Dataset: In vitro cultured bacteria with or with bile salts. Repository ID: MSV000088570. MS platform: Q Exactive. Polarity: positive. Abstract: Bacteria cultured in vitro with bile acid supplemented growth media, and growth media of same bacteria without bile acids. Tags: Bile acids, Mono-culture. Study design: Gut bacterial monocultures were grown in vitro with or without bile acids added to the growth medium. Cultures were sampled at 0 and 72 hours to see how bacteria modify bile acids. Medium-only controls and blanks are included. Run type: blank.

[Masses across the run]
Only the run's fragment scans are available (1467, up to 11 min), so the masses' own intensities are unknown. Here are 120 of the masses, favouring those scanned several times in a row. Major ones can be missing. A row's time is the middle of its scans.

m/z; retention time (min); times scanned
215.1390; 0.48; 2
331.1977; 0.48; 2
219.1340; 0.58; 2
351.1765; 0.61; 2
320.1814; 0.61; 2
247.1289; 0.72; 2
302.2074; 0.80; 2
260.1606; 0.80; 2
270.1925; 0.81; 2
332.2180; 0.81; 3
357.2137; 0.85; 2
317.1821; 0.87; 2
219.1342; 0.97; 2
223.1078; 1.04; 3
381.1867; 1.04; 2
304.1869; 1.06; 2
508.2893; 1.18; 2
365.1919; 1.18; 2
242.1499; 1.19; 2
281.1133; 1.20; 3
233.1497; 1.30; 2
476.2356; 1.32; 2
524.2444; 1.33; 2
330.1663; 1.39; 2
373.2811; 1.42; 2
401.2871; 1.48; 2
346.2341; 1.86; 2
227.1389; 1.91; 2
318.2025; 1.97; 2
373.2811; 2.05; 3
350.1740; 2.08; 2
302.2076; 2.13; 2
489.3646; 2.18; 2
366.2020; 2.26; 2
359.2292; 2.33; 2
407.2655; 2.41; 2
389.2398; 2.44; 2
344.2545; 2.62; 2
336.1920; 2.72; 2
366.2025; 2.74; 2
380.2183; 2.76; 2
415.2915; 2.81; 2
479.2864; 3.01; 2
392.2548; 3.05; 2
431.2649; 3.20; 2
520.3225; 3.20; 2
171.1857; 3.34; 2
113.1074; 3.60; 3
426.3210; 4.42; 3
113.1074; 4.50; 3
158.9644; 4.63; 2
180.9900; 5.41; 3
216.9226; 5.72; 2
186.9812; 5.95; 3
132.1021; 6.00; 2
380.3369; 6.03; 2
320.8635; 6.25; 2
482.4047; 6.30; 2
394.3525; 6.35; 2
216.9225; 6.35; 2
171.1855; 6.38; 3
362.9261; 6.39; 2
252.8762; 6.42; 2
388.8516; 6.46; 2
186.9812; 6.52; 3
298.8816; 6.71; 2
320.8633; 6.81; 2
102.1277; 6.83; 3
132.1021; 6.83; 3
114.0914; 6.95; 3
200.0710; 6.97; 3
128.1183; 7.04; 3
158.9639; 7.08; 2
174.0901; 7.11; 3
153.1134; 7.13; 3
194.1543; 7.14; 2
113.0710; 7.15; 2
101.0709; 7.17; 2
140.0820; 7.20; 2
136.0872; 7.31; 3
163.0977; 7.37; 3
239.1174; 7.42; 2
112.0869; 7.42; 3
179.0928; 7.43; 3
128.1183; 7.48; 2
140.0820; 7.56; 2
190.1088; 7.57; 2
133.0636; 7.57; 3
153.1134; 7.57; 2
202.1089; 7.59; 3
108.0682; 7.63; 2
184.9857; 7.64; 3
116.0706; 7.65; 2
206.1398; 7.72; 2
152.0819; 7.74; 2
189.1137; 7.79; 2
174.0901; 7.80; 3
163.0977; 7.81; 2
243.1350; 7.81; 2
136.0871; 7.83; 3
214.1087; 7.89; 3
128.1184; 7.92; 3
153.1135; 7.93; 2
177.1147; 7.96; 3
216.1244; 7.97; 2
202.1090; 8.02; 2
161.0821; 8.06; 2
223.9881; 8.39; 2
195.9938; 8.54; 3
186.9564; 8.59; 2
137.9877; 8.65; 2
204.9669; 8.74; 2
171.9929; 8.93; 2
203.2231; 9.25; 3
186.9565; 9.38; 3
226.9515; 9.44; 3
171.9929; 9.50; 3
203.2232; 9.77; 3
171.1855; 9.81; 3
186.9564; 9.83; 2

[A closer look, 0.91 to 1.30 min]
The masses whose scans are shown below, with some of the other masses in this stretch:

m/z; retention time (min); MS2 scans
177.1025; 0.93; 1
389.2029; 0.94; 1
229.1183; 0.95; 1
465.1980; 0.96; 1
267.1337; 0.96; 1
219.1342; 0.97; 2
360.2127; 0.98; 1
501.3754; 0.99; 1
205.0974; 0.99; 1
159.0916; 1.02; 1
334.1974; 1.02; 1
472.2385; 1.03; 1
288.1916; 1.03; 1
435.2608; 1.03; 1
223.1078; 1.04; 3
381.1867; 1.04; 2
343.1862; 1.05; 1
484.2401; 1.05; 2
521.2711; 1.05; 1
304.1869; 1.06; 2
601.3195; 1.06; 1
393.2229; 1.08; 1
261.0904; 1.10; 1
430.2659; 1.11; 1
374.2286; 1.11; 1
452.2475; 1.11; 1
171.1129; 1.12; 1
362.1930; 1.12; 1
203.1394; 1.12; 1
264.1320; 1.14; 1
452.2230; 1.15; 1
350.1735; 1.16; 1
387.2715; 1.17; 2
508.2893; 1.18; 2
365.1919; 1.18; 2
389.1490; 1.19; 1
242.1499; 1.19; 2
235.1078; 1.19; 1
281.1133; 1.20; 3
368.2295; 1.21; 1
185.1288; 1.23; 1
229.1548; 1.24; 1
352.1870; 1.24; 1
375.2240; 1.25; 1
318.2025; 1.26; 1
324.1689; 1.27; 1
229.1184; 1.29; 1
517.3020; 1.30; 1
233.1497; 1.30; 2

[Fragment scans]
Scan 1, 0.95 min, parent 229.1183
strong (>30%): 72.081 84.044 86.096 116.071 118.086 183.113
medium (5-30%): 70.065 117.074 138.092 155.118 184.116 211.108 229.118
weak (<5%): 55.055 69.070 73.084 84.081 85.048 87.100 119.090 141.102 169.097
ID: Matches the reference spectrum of Pyroglutamylvaline. Formula C10H16N2O4, ion [M+H]+, structure CC(C)C(NC(=O)C1CCC(=O)N1)C(=O)O.

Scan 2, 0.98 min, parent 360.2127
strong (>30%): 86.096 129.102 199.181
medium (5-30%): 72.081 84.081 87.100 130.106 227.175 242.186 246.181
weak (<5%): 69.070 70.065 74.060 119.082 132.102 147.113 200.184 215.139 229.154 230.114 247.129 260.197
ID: C16H30N3O6+; most likely C16H29N3O6 as [M+H]+. No structure assigned.
Possible structures for C16H29N3O6 [M+H]+ (probability): Ile-Ile-Asp, CCC(C)C(N)C(=O)NC(C(=O)NC(CC(=O)O)C(=O)O)C(C)CC: 11%; Ile-Leu-Asp, CCC(C)C(N)C(=O)NC(CC(C)C)C(=O)NC(CC(=O)O)C(=O)O: 9%; Leu-Ile-Asp, CCC(C)C(NC(=O)C(N)CC(C)C)C(=O)NC(CC(=O)O)C(=O)O: 8%; Leu-Leu-Asp, CC(C)CC(N)C(=O)NC(CC(C)C)C(=O)NC(CC(=O)O)C(=O)O: 6%; something else: 66%

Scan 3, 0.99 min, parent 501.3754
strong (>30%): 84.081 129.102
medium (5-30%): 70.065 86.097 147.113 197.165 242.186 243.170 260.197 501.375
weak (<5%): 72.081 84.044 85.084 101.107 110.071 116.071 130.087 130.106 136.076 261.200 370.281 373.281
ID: The ion is C24H49N6O5+.

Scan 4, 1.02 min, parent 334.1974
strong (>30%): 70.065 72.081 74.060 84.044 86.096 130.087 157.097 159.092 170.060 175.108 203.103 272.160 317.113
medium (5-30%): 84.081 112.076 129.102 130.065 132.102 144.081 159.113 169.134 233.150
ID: The ion is C14H28N3O6+.

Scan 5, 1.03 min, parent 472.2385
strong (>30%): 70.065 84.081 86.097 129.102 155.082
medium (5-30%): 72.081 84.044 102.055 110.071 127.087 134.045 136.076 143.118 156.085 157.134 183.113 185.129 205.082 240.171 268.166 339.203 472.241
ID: C20H34N5O8+; most likely C20H33N5O8 as [M+H]+. No structure assigned. Class: Polypeptides.

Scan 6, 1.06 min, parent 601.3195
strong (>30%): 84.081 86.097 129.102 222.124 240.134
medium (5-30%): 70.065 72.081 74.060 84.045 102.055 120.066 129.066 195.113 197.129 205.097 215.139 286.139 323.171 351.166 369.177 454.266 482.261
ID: C26H45N6O10+; most likely C26H44N6O10 as [M+H]+. No structure assigned.
Possible structures for C26H44N6O10 [M+H]+ (probability): CCC(C)C(NC(=O)C(CCC(=O)O)NC(=O)C(CCCCN)NC(=O)C1CCC(=O)N1)C(=O)NC(C(=O)O)C(C)O (in silico): 12%; something else: 88%

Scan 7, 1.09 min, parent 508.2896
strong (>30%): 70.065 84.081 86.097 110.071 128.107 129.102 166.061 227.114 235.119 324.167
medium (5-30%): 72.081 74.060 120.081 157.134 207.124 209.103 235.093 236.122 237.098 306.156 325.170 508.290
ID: C23H38N7O6+; most likely C23H37N7O6 as [M+H]+. No structure assigned. Class: Polypeptides.

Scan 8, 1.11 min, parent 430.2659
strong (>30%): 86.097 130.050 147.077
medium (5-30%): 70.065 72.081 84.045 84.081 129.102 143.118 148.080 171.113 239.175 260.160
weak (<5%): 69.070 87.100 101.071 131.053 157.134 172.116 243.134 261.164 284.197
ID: C19H36N5O6+; most likely C19H35N5O6 as [M+H]+. No structure assigned. Class: Polypeptides.
Possible structures for C19H35N5O6 [M+H]+ (probability): CC(C)CC(NC(=O)C(NC(=O)C(C)N)C(C)C)C(=O)NC(CCC(N)=O)C(=O)O (in silico): 9%; CCC(C)C(NC(=O)C(NC(=O)C(C)N)C(C)C)C(=O)NC(CCC(N)=O)C(=O)O (in silico): 3%; something else: 88%

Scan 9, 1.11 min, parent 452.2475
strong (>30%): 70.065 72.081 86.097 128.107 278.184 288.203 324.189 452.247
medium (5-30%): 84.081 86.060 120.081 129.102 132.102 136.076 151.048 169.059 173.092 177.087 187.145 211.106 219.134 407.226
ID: Appears at about the same time as scan 8, and together they fit one molecule, C19H35N5O6, as [M+H]+ there and [M+Na]+ here. That would make the ion C19H35N5NaO6+.

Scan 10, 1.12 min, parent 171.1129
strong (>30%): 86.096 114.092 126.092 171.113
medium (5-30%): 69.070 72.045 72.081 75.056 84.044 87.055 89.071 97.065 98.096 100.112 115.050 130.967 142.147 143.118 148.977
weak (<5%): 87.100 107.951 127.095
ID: The ion is C8H15N2O2+.

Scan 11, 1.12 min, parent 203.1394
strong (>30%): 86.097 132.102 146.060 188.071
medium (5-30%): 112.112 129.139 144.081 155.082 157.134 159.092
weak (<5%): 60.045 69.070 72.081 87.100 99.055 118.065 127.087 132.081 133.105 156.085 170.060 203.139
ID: C9H19N2O3+; most likely C9H18N2O3 as [M+H]+. No structure assigned. Class: Carboxylic acids and derivatives.
Possible structures for C9H18N2O3 [M+H]+ (probability): Ala-Leu, CC(C)CC(NC(=O)C(C)N)C(=O)O: 30%; Ala-Ile, CCC(C)C(NC(=O)C(C)N)C(=O)O: 10%; something else: 60%

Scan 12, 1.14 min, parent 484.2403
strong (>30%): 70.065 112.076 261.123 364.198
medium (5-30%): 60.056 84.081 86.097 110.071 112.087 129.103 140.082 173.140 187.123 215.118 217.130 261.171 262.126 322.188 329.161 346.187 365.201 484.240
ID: Best ion formula, uncertain: C21H34N5O8+.

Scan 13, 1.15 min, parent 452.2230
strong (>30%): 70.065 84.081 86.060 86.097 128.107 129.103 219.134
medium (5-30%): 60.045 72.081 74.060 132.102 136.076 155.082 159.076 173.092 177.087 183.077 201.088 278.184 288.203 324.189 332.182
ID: Best ion formula, uncertain: C18H34N3O10+. This scan alone may not settle the call.

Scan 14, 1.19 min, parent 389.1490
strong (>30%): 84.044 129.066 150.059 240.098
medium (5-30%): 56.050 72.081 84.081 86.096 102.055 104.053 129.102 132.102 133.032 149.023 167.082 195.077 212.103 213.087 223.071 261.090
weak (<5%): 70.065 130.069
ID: C15H25N4O6S+; most likely C15H24N4O6S as [M+H]+. No structure assigned.
Possible structures for C15H24N4O6S [M+H]+ (probability): CSCCC(NC(=O)C(CCC(N)=O)NC(=O)C1CCC(=O)N1)C(=O)O (in silico): 21%; something else: 79%

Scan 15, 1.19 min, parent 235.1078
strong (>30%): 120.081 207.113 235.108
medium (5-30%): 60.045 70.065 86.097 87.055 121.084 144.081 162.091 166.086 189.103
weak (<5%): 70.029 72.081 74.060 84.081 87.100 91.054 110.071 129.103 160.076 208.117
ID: The ion is C12H15N2O3+. Class: Carboxylic acids and derivatives.

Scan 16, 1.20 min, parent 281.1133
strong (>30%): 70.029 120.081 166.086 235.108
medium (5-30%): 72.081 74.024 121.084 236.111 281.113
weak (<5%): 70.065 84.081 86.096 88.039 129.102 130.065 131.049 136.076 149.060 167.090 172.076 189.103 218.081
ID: Precursor loses CH2O2 to 235.108. Tentatively beta-aspartyl-phenylalanine, NC(CC(=O)NC(Cc1ccccc1)C(=O)O)C(=O)O (C13H16N2O5, [M+H]+).
Possible structures for C13H16N2O5 [M+H]+ (probability): beta-aspartyl-phenylalanine, NC(CC(=O)NC(Cc1ccccc1)C(=O)O)C(=O)O: 62%; Asp-Phe, NC(CC(=O)O)C(=O)NC(Cc1ccccc1)C(=O)O: 5%; something else: 33%

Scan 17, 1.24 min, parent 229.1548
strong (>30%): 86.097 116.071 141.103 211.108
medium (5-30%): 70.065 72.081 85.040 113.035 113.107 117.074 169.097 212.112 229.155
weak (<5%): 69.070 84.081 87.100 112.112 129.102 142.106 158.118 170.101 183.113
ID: C11H21N2O3+; most likely C11H20N2O3 as [M+H]+. No structure assigned.

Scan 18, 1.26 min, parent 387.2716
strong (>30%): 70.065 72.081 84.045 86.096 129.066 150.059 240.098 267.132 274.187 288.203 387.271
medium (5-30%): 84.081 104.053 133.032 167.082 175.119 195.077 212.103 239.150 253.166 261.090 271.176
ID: [M+H]+ of C17H34N6O4; a weak lead is Ile-Arg-Val, CCC(C)C(N)C(=O)NC(CCCN=C(N)N)C(=O)NC(C(=O)O)C(C)C or something close to it. Class: Polypeptides.

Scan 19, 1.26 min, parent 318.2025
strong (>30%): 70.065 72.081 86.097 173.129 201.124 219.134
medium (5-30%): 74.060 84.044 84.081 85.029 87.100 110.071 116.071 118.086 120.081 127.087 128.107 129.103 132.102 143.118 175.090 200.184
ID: C14H28N3O5+; most likely C14H27N3O5 as [M+H]+. No structure assigned.
Possible structures for C14H27N3O5 [M+H]+ (probability): Val-Thr-Val, CC(C)C(N)C(=O)NC(C(=O)NC(C(=O)O)C(C)C)C(C)O: 26%; something else: 74%

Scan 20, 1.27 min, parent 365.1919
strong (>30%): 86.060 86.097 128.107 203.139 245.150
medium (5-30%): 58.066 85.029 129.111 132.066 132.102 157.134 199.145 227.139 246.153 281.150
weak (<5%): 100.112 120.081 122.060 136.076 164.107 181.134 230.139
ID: C15H29N2O8+; most likely C15H28N2O8 as [M+H]+. No structure assigned. Class: Carboxylic acids and derivatives.

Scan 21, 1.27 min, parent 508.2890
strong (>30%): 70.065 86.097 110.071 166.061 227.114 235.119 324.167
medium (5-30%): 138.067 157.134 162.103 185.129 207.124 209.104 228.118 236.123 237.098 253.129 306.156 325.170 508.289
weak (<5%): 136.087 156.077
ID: C23H38N7O6+; most likely C23H37N7O6 as [M+H]+. No structure assigned. Class: Polypeptides.
Possible structures for C23H37N7O6 [M+H]+ (probability): CC(C)CC(NC(=O)C(C)N)C(=O)N1CCCC1C(=O)NC(Cc1c[nH]cn1)C(=O)NC(C)C(=O)O: 28%; CCC(C)C(NC(=O)C(C)N)C(=O)N1CCCC1C(=O)NC(Cc1cnc[nH]1)C(=O)NC(C)C(=O)O (in silico): 8%; something else: 64%

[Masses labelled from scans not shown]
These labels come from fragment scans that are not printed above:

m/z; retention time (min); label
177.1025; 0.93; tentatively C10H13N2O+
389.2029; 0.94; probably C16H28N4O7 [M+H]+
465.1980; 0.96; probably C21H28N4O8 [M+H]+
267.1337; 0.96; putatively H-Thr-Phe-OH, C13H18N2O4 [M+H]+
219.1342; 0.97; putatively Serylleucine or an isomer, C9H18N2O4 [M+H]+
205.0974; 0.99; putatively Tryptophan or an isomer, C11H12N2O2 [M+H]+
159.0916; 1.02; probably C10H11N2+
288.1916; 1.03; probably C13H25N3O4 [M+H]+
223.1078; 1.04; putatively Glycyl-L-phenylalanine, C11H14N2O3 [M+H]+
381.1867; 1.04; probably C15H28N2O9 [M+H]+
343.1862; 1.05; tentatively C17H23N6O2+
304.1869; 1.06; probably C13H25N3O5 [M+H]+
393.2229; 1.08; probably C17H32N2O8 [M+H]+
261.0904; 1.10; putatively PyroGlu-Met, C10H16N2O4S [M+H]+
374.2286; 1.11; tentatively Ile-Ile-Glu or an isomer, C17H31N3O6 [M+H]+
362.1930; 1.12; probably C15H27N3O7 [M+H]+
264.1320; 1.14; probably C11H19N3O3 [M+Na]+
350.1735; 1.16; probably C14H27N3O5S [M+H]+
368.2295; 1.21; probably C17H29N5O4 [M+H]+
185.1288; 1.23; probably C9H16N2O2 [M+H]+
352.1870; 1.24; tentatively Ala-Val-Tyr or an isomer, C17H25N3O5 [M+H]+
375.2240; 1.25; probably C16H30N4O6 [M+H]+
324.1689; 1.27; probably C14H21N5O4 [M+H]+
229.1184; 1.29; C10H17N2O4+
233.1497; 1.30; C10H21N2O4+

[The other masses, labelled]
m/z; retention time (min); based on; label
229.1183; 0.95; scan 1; putatively Pyroglutamylvaline, C10H16N2O4 [M+H]+
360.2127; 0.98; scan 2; probably C16H29N3O6 [M+H]+
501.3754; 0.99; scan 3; C24H49N6O5+
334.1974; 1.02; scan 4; C14H28N3O6+
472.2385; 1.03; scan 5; probably C20H33N5O8 [M+H]+
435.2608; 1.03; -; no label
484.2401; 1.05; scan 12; tentatively C21H34N5O8+
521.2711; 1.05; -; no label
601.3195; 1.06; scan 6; probably C26H44N6O10 [M+H]+
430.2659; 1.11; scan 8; probably C19H35N5O6 [M+H]+
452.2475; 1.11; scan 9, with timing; probably [M+Na]+ of the molecule that gives 430.2659 (C19H35N5O6)
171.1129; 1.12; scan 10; C8H15N2O2+
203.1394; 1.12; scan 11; probably C9H18N2O3 [M+H]+
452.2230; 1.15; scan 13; tentatively C18H34N3O10+
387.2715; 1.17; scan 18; tentatively Ile-Arg-Val or an isomer, C17H34N6O4 [M+H]+
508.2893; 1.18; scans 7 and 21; probably C23H37N7O6 [M+H]+
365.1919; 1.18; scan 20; probably C15H28N2O8 [M+H]+
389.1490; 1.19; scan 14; probably C15H24N4O6S [M+H]+
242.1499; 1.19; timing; probably [M+H]+ of the molecule that gives 264.1320 (C11H19N3O3)
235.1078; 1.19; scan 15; C12H15N2O3+
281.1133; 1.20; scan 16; tentatively beta-aspartyl-phenylalanine, C13H16N2O5 [M+H]+
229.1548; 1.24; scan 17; probably C11H20N2O3 [M+H]+
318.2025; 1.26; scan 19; probably C14H27N3O5 [M+H]+
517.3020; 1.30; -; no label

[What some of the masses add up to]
- At 1.11 min, 2 masses probably come from one molecule, C19H35N5O6: 430.2659 [M+H]+ and 452.2475 [M+Na]+.
- At 1.14 min, 2 masses probably come from one molecule, C11H19N3O3: 264.1320 [M+Na]+ and 242.1499 [M+H]+.